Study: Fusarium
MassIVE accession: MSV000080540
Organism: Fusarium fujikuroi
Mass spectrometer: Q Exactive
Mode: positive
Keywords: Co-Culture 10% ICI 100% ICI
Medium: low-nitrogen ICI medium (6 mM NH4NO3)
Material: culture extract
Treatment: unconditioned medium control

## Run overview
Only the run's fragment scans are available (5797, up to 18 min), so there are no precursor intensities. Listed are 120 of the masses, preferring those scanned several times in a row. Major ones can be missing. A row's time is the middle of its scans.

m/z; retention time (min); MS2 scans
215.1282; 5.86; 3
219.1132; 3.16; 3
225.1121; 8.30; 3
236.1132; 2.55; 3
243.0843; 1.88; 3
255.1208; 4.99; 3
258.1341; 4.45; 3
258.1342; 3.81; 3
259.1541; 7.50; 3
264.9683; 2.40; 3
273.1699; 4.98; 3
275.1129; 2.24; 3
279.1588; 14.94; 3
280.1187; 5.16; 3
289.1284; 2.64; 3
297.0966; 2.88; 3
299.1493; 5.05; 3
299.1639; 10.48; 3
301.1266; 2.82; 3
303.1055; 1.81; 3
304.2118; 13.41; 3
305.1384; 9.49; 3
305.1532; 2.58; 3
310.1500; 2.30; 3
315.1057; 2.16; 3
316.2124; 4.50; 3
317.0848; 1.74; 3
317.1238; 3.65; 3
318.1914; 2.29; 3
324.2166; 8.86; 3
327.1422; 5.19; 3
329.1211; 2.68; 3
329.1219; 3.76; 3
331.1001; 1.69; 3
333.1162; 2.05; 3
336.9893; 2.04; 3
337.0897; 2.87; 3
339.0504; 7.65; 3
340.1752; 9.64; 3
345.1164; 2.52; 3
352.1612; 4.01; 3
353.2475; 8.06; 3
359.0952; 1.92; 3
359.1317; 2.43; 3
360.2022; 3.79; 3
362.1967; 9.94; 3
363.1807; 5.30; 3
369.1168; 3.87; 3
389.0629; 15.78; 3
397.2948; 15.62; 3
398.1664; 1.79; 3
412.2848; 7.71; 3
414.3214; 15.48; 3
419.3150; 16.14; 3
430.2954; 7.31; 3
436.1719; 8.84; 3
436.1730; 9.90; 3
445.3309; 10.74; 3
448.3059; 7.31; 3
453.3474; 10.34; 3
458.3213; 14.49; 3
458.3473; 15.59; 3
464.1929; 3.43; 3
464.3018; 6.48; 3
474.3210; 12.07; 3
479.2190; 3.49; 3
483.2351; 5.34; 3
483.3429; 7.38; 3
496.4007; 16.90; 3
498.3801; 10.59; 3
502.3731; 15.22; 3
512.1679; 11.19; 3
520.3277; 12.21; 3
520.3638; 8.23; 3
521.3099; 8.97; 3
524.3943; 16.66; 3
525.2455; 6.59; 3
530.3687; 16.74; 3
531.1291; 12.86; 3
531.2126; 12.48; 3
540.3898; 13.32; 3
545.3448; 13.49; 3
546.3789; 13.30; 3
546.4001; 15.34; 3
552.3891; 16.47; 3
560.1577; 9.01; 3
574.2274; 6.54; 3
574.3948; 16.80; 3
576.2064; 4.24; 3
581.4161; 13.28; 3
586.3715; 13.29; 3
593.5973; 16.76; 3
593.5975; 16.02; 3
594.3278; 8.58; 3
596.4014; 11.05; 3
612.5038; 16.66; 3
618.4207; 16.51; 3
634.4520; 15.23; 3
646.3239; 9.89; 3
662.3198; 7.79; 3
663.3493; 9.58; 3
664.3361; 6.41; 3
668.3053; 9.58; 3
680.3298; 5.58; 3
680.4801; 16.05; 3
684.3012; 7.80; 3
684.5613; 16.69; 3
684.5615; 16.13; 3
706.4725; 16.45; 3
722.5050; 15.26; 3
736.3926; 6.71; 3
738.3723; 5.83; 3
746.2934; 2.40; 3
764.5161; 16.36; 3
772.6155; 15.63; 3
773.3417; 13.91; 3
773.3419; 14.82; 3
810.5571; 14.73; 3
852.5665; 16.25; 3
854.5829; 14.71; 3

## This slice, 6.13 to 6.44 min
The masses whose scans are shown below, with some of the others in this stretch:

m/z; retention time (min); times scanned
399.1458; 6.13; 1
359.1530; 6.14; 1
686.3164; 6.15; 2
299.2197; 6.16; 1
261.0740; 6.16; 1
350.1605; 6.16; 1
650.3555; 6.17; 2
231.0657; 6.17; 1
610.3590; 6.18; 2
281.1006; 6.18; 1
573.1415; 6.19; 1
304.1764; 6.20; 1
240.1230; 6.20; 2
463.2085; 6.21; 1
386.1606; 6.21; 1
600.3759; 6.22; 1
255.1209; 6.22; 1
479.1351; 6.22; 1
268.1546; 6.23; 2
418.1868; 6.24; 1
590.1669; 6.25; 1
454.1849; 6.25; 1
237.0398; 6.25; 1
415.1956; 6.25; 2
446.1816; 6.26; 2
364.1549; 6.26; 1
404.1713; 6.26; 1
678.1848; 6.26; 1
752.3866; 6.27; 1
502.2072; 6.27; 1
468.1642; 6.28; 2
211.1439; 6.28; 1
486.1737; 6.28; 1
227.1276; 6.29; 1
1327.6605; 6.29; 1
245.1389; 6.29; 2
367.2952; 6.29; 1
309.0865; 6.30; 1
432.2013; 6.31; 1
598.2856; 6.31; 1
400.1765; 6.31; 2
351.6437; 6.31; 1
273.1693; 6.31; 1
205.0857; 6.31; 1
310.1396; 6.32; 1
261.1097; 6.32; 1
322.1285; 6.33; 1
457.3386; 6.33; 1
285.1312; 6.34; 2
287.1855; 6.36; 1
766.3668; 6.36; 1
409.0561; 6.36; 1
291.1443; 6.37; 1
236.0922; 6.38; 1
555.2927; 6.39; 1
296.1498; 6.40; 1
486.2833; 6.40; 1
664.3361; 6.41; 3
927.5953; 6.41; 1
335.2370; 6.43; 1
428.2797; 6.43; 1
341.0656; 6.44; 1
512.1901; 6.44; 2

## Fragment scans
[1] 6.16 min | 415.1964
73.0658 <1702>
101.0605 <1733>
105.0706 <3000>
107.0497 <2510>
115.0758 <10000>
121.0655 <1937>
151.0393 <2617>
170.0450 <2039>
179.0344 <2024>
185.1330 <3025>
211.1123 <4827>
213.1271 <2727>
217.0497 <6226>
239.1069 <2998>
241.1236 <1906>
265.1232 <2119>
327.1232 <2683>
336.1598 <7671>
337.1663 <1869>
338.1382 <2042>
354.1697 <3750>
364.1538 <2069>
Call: Probably not a sample metabolite as such: calcium adduct ion, CaC18H35N2O4S+. (p = 0.58)

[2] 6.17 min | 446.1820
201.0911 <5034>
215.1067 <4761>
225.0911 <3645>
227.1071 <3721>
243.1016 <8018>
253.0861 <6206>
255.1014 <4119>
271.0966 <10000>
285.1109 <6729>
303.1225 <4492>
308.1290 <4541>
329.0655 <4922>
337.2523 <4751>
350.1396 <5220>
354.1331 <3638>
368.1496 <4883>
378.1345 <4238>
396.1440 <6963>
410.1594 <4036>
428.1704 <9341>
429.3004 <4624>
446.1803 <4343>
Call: Tentative composition C23H28NO8+. (p = 0.79).
Fragment ions:
201.0911 C13H13O2+
215.1067 C14H15O2+
225.0911 C15H13O2+
227.1071 C15H15O2+
243.1016 C15H15O3+
253.0861 C16H13O3+ loss of C7H15NO5
255.1014 C16H15O3+ loss of C7H13NO5
271.0966 C16H15O4+ loss of C7H13NO4
303.1225 C17H19O5+ loss of C6H9NO3
308.1290 C19H18NO3+ loss of C4H10O5
329.0655 C17H13O7+ loss of C6H15NO
350.1396 C21H20NO4+
354.1331 C20H20NO5+ loss of C3H8O3
368.1496 C21H22NO5+ loss of C2H6O3
378.1345 C22H20NO5+
396.1440 C22H22NO6+
410.1594 C23H24NO6+ loss of 2 H2O
428.1704 C23H26NO7+ loss of H2O
446.1803 C23H28NO8+ precursor

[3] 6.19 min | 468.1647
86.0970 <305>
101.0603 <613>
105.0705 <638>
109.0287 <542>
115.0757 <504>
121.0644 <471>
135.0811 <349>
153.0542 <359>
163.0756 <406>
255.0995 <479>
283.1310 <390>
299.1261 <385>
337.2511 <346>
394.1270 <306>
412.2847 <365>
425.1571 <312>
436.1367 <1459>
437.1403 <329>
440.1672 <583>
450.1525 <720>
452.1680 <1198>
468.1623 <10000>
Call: Tentative composition C23H27NNaO8+. This ion alone may not settle the call. (p = 0.51).
Fragment ions:
86.0970 C5H12N+
101.0603 C5H9O2+
105.0705 C8H9+
109.0287 C6H5O2+
115.0757 C6H11O2+
121.0644 C8H9O+
135.0811 C9H11O+
153.0542 C8H9O3+
163.0756 C10H11O2+
255.0995 C14H16NaO3+
283.1310 C16H20NaO3+ loss of C7H7NO5
299.1261 C16H20NaO4+ loss of C7H7NO4
394.1270 C20H21NNaO6+ loss of C3H6O2
425.1571 C22H26NaO7+ loss of HNCO
436.1367 C22H23NNaO7+ loss of CH4O
440.1672 C22H27NNaO7+ loss of CO
450.1525 C23H25NNaO7+ loss of H2O
468.1623 C23H27NNaO8+ precursor

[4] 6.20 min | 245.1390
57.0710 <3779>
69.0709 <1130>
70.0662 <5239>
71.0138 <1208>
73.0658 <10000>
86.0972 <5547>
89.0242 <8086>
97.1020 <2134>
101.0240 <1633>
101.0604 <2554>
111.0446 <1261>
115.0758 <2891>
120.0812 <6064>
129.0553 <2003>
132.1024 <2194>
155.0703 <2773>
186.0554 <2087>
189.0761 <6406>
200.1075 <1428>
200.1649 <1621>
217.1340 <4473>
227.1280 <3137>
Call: Losses from the precursor: C4H8 to 189.0761. Fragments with one fitting formula: 129.0553 C6H9O3+, 120.0812 C8H10N+, 101.0604 C5H9O2+, 101.0240 C4H5O3+, 97.1020 C7H13+, 89.0242 C3H5O3+, 86.0972 C5H12N+, 73.0658 C4H9O+, 71.0138 C3H3O2+, 70.0662 C4H8N+, 69.0709 C5H9+, 57.0710 C4H9+. Formula: undetermined. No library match.

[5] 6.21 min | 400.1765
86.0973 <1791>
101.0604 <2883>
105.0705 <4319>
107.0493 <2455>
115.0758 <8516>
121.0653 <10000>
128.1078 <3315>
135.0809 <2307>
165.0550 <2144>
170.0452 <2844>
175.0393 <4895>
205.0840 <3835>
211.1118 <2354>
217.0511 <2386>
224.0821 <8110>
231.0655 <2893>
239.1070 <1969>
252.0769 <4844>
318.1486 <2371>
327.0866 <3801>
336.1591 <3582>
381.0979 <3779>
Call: Reads as metal adduct ion. (p = 0.51)

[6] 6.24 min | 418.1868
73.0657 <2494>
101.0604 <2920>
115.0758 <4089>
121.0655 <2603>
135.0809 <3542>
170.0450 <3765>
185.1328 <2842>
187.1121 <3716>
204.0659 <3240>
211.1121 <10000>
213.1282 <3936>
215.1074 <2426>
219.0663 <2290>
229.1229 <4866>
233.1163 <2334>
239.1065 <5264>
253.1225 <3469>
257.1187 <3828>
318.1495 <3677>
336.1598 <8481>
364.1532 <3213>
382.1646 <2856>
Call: Probably not a sample metabolite as such: calcium adduct ion, CaC16H32N3O7+. (p = 0.59)

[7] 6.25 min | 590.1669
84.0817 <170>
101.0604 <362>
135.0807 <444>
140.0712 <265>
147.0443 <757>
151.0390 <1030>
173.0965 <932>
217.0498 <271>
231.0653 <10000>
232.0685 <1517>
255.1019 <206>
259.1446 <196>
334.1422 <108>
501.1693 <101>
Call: Tentative composition C31H28NO11+. (p = 0.73).
Fragment ions:
135.0807 C9H11O+
147.0443 C9H7O2+
151.0390 C8H7O3+
173.0965 C12H13O+
231.0653 C13H11O4+

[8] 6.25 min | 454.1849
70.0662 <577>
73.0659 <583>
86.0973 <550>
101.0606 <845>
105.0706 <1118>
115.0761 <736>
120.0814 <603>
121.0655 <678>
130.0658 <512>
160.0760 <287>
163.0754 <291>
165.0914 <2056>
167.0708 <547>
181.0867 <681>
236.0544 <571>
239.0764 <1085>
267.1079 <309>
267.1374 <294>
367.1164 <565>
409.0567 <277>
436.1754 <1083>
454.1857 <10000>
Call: Losses from the precursor: H2O to 436.1754. Fragments with one fitting formula: 130.0658 C9H8N+, 121.0655 C8H9O+, 120.0814 C8H10N+, 115.0761 C6H11O2+, 105.0706 C8H9+, 101.0606 C5H9O2+, 86.0973 C5H12N+, 73.0659 C4H9O+, 70.0662 C4H8N+. Tentative formulas, best first: C18H33NO10P+, score 0.50; C17H32N3O9S+, score 0.17; C23H29NNaO7+, score 0.16. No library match.

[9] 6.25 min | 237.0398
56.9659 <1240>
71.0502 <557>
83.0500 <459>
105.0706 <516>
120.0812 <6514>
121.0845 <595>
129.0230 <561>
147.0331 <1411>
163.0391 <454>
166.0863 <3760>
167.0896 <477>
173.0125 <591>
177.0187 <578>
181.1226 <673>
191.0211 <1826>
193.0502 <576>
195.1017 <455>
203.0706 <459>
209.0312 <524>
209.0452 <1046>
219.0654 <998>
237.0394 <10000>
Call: Losses from the precursor: CO to 209.0452. Fragments with one fitting formula: 83.0500 C5H7O+, 71.0502 C4H7O+. Formula: undetermined. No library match.

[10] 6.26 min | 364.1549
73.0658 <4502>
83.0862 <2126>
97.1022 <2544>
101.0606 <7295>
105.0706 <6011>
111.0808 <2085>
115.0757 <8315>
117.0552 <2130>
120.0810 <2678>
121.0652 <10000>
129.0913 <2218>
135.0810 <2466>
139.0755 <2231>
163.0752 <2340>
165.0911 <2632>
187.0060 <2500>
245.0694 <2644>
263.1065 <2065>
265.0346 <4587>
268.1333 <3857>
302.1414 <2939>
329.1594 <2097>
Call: Tentative composition C22H22NO4+. The call may need more than this one scan. (p = 0.54).
Fragment ions:
73.0658 C4H9O+
83.0862 C6H11+
97.1022 C7H13+
101.0606 C5H9O2+
105.0706 C8H9+
111.0808 C7H11O+
115.0757 C6H11O2+
117.0552 C5H9O3+
120.0810 C8H10N+
121.0652 C8H9O+
129.0913 C7H13O2+
135.0810 C9H11O+
139.0755 C8H11O2+
163.0752 C10H11O2+
165.0911 C10H13O2+ loss of C12H9NO2
245.0694 C13H11NO4+•
263.1065 C18H15O2+ loss of C4H7NO2
268.1333 C17H18NO2+ loss of C5H4O2

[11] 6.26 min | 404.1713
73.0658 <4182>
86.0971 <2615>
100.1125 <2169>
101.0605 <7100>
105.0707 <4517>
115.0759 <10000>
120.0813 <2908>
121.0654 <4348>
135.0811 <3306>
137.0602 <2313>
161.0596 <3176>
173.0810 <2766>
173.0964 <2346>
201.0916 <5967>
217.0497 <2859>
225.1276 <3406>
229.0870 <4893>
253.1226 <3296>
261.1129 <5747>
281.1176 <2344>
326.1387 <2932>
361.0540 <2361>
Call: Losses from the precursor: C8H13NO5 to 201.0916. Fragments with one fitting formula: 135.0811 C9H11O+, 121.0654 C8H9O+, 120.0813 C8H10N+, 115.0759 C6H11O2+, 105.0707 C8H9+, 101.0605 C5H9O2+, 100.1125 C6H14N+, 86.0971 C5H12N+, 73.0658 C4H9O+. Tentative formulas, best first: C21H26NO7+, score 0.47. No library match.

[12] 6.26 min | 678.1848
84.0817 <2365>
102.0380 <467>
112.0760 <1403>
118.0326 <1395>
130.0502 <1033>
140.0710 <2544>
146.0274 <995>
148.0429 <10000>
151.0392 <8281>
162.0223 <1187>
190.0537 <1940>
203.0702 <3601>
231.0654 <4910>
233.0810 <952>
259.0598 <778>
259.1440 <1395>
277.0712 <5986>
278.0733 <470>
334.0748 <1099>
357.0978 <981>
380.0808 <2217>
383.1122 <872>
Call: Fragments with one fitting formula: 130.0502 C5H8NO3+, 84.0817 C5H10N+. Formula: undetermined. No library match.

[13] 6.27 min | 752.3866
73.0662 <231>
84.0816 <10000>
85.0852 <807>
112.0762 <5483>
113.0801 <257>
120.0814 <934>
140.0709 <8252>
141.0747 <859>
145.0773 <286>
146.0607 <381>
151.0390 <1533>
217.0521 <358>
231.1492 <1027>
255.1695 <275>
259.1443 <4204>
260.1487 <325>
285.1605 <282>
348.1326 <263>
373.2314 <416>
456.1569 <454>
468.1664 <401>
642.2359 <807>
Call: Fragments with one fitting formula: 120.0814 C8H10N+, 84.0816 C5H10N+. Formula: undetermined. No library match.

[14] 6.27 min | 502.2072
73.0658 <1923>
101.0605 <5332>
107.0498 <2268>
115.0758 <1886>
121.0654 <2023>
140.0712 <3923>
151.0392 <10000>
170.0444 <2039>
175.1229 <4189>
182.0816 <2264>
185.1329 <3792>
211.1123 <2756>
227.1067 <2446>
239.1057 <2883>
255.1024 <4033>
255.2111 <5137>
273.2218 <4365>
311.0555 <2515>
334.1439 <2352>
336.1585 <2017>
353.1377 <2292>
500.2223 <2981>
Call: C26H32NO9+; most likely C26H31NO9 as [M+H]+. No structure assigned. (p = 0.76).
Fragment ions:
73.0658 C4H9O+
101.0605 C5H9O2+
107.0498 C7H7O+
115.0758 C6H11O2+
121.0654 C8H9O+
140.0712 C7H10NO2+
151.0392 C8H7O3+
170.0444 C7H8NO4+
182.0816 C9H12NO3+
185.1329 C14H17+
211.1123 C15H15O+
227.1067 C15H15O2+
255.1024 C16H15O3+
255.2111 C19H27+
311.0555 C17H11O6+ loss of C9H21NO3
334.1439 C21H20NO3+ loss of C5H12O6
353.1377 C21H21O5+ loss of C5H11NO4

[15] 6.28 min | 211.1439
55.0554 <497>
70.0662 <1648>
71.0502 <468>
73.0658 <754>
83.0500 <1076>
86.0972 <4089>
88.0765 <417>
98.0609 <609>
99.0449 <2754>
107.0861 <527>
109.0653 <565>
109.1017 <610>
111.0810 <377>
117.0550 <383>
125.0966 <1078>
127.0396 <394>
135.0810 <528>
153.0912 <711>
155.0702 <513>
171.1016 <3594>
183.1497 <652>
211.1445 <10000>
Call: Likely Cyclo(proline-leucine), CC(C)CC1NC(=O)C2CCCN2C1=O or a close isomer (C11H18N2O2, [M+H]+). (p = 0.75). Likely class: Carboxylic acids and derivatives. A better scan would help confirm this.
Fragment ions:
55.0554 C4H7+ loss of C7H12N2O2
70.0662 C4H8N+ loss of C7H11NO2
71.0502 C4H7O+ loss of C7H12N2O
73.0658 C4H9O+ loss of C7H10N2O
83.0500 C5H7O+ loss of C6H12N2O
86.0972 C5H12N+ loss of C6H7NO2
88.0765 C4H10NO+ loss of C7H9NO
98.0609 C5H8NO+ loss of C6H11NO
99.0449 C5H7O2+ loss of C6H12N2
107.0861 C8H11+ loss of C3H8N2O2
109.0653 C7H9O+ loss of C4H10N2O
109.1017 C8H13+ loss of C3H6N2O2
111.0810 C7H11O+ loss of C4H8N2O
125.0966 C8H13O+ loss of C3H6N2O
135.0810 C9H11O+ loss of C2H8N2O
153.0912 C9H13O2+ loss of C2H6N2
183.1497 C10H19N2O+ loss of CO
211.1445 C11H19N2O2+ precursor
Possible structures for C11H18N2O2 [M+H]+ (probability):
Cyclo(proline-leucine), CC(C)CC1NC(=O)C2CCCN2C1=O, p=0.40
not listed, p=0.60

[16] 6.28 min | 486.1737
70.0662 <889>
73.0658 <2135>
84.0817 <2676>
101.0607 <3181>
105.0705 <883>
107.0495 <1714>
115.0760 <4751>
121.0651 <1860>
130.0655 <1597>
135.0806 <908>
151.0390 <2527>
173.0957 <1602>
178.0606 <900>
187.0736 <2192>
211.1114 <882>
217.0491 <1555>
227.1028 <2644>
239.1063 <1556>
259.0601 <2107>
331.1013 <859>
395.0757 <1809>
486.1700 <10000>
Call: Fragments with one fitting formula: 130.0655 C9H8N+, 115.0760 C6H11O2+, 105.0705 C8H9+, 101.0607 C5H9O2+, 84.0817 C5H10N+, 73.0658 C4H9O+, 70.0662 C4H8N+. Formula: undetermined. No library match.

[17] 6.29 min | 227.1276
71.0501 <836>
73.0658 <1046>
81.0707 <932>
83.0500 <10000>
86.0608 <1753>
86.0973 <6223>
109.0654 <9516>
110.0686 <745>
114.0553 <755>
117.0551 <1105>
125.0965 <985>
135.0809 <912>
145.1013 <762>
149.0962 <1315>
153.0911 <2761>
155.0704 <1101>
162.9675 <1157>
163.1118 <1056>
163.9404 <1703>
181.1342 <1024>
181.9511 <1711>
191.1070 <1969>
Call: Losses from the precursor: 2 H2O to 191.1070, CH2O2 + H2O to 163.1118. Fragments with one fitting formula: 117.0551 C5H9O3+, 109.0654 C7H9O+, 86.0973 C5H12N+, 83.0500 C5H7O+, 81.0707 C6H9+, 73.0658 C4H9O+, 71.0501 C4H7O+. Formula: undetermined. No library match.

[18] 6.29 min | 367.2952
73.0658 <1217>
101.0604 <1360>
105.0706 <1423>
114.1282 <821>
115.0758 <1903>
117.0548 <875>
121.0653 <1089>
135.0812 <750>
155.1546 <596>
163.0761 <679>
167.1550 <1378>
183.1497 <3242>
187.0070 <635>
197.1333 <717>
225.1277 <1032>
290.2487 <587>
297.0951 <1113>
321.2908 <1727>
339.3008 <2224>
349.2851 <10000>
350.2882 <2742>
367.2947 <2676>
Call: Tentative composition C21H39N2O3+. (p = 0.77).
Fragment ions:
73.0658 C4H9O+
101.0604 C5H9O2+
105.0706 C8H9+
114.1282 C7H16N+
115.0758 C6H11O2+
117.0548 C5H9O3+
121.0653 C8H9O+
135.0812 C9H11O+
155.1546 C9H19N2+
163.0761 C10H11O2+
167.1550 C10H19N2+
183.1497 C10H19N2O+ loss of C11H20O2
197.1333 C15H17+
290.2487 C19H32NO+ loss of C2H7NO2
321.2908 C20H37N2O+ loss of CH2O2
339.3008 C20H39N2O2+ loss of CO
349.2851 C21H37N2O2+ loss of H2O
367.2947 C21H39N2O3+ precursor

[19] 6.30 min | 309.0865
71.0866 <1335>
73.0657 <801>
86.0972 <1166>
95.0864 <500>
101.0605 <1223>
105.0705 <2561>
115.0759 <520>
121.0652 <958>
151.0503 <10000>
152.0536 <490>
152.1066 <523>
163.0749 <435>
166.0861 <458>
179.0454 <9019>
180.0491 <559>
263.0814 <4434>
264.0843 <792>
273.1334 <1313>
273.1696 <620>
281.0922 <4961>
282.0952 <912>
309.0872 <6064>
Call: Tentative composition C17H13N2O4+. (p = 0.52).
Fragment ions:
151.0503 C7H7N2O2+ loss of C10H6O2
179.0454 C8H7N2O3+ loss of C9H6O
263.0814 C16H11N2O2+ loss of CH2O2
281.0922 C16H13N2O3+ loss of CO
309.0872 C17H13N2O4+ precursor

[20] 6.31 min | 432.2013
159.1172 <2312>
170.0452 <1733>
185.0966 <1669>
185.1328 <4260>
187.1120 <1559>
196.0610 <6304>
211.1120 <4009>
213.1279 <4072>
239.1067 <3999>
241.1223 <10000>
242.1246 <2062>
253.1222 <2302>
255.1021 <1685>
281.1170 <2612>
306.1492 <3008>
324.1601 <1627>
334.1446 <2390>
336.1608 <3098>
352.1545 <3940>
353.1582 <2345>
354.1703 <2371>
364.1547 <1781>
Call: Probably not a sample metabolite as such: calcium adduct ion, CaC17H34N3O7+. (p = 0.66)

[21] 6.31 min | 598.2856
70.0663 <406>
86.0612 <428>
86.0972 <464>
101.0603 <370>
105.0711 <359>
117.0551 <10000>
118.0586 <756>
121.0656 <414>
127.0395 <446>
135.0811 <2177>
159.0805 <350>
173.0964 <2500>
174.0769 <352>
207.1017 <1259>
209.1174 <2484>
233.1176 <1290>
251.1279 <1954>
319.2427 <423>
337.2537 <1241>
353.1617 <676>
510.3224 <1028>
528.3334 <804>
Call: Fragments with one fitting formula: 135.0811 C9H11O+, 117.0551 C5H9O3+. Tentative formulas, best first: C29H44NO12+, score 0.47. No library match.

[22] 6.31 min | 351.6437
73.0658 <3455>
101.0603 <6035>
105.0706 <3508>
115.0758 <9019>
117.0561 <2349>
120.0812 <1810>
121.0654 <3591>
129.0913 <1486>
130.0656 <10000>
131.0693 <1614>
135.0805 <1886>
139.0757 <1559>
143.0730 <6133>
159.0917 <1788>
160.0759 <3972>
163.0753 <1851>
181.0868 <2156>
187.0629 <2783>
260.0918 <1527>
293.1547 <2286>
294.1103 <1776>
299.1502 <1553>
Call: Fragments with one fitting formula: 130.0656 C9H8N+, 121.0654 C8H9O+, 120.0812 C8H10N+, 105.0706 C8H9+, 101.0603 C5H9O2+, 73.0658 C4H9O+. Formula: undetermined. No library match.

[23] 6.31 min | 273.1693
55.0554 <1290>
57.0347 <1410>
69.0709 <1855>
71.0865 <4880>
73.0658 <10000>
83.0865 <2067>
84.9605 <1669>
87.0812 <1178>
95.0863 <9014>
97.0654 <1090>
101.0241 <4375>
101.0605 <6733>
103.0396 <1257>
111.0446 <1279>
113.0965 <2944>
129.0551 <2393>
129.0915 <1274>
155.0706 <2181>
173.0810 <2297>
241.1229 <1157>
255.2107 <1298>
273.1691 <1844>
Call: Tentative composition C14H25O5+. (p = 0.83).
Fragment ions:
55.0554 C4H7+
57.0347 C3H5O+
69.0709 C5H9+
71.0865 C5H11+
73.0658 C4H9O+
83.0865 C6H11+ loss of C8H14O5
87.0812 C5H11O+ loss of C9H14O4
95.0863 C7H11+ loss of C7H14O5
97.0654 C6H9O+ loss of C8H16O4
101.0241 C4H5O3+ loss of C10H20O2
101.0605 C5H9O2+ loss of C9H16O3
103.0396 C4H7O3+ loss of C10H18O2
111.0446 C6H7O2+ loss of C8H18O3
113.0965 C7H13O+ loss of C7H12O4
129.0551 C6H9O3+ loss of C8H16O2
129.0915 C7H13O2+ loss of C7H12O3
155.0706 C8H11O3+ loss of C6H14O2
173.0810 C8H13O4+ loss of C6H12O
273.1691 C14H25O5+ precursor

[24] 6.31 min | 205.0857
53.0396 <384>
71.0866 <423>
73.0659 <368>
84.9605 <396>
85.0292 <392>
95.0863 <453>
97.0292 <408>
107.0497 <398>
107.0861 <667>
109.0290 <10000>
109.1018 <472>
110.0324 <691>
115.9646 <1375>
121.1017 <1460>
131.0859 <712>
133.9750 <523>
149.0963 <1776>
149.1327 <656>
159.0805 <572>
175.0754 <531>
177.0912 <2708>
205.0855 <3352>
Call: Tentative composition C12H13O3+. (p = 0.80).
Fragment ions:
97.0292 C5H5O2+ loss of C7H8O
107.0861 C8H11+ loss of C4H2O3
109.0290 C6H5O2+ loss of C6H8O
121.1017 C9H13+ loss of C3O3
131.0859 C10H11+ loss of C2H2O3
149.0963 C10H13O+ loss of C2O2
159.0805 C11H11O+ loss of CH2O2
175.0754 C11H11O2+ loss of CH2O
177.0912 C11H13O2+ loss of CO
205.0855 C12H13O3+ precursor

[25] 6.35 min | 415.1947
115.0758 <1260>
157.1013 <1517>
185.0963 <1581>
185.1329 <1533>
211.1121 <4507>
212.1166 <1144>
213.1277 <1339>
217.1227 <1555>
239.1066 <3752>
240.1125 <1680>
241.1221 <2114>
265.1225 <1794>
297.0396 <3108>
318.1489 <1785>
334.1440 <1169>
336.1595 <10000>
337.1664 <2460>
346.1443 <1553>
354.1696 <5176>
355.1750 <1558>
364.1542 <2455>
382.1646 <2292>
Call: Probably not a sample metabolite as such: calcium adduct ion, CaC18H35N2O4S+. (p = 0.58)

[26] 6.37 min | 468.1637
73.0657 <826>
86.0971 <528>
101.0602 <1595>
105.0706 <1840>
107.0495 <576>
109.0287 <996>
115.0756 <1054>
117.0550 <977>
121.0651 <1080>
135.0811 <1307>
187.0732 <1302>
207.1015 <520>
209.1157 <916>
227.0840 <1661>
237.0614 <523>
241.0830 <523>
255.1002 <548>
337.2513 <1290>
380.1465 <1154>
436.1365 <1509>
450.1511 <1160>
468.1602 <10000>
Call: Fragments with one fitting formula: 135.0811 C9H11O+, 117.0550 C5H9O3+, 105.0706 C8H9+, 101.0602 C5H9O2+, 86.0971 C5H12N+, 73.0657 C4H9O+. Tentative formulas, best first: C23H27NNaO8+, score 0.46. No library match.

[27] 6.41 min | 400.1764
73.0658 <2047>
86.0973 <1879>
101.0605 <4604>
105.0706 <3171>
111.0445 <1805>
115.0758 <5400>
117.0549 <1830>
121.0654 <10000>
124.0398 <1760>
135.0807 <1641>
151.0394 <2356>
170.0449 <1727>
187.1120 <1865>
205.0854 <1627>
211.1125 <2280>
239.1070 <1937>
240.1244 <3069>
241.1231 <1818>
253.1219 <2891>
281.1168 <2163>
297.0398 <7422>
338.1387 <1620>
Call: Fragments with one fitting formula: 121.0654 C8H9O+, 117.0549 C5H9O3+, 105.0706 C8H9+, 101.0605 C5H9O2+, 86.0973 C5H12N+, 73.0658 C4H9O+. Tentative formulas, best first: C22H26NO6+, score 0.40. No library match.

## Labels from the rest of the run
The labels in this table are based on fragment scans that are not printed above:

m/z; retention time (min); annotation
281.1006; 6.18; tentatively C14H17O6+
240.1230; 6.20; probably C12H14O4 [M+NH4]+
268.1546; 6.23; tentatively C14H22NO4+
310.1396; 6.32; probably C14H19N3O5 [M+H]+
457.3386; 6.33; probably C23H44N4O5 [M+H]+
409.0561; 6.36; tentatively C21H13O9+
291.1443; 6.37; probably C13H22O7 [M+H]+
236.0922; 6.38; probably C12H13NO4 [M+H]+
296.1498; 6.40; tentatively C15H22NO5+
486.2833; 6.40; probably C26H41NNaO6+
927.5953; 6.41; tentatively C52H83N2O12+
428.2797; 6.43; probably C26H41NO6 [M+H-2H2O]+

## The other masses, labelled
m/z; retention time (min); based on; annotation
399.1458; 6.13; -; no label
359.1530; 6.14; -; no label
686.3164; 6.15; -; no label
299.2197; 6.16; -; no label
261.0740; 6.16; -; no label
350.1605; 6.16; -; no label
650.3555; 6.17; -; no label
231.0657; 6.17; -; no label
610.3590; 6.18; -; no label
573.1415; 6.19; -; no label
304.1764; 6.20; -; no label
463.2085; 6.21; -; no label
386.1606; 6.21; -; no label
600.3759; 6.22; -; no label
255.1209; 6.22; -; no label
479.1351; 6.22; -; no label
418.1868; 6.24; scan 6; probably a calcium adduct ion
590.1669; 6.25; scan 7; tentatively C31H28NO11+
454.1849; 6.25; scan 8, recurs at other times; no label (perhaps background, or a peak's tail)
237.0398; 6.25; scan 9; no label
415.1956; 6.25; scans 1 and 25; probably a calcium adduct ion
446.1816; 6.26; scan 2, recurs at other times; tentatively C23H28NO8+ (perhaps background, or a peak's tail)
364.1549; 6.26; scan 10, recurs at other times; tentatively C22H22NO4+ (perhaps background, or a peak's tail)
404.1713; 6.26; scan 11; no label
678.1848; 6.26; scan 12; no label
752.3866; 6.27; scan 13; no label
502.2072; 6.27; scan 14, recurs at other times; probably C26H31NO9 [M+H]+ (perhaps background, or a peak's tail)
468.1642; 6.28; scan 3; tentatively C23H27NNaO8+
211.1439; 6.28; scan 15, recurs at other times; likely Cyclo(proline-leucine) or an isomer, C11H18N2O2 [M+H]+ (perhaps background, or a peak's tail)
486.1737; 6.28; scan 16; no label
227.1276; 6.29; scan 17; no label
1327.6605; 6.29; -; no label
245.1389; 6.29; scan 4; no label
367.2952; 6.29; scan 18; tentatively C21H39N2O3+
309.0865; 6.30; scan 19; tentatively C17H13N2O4+
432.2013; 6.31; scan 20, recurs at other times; probably a calcium adduct ion (perhaps background, or a peak's tail)
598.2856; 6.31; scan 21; no label
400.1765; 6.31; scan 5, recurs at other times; probably a metal adduct ion (perhaps background, or a peak's tail)
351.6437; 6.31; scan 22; no label
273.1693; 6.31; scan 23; tentatively C14H25O5+
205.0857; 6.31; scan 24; tentatively C12H13O3+
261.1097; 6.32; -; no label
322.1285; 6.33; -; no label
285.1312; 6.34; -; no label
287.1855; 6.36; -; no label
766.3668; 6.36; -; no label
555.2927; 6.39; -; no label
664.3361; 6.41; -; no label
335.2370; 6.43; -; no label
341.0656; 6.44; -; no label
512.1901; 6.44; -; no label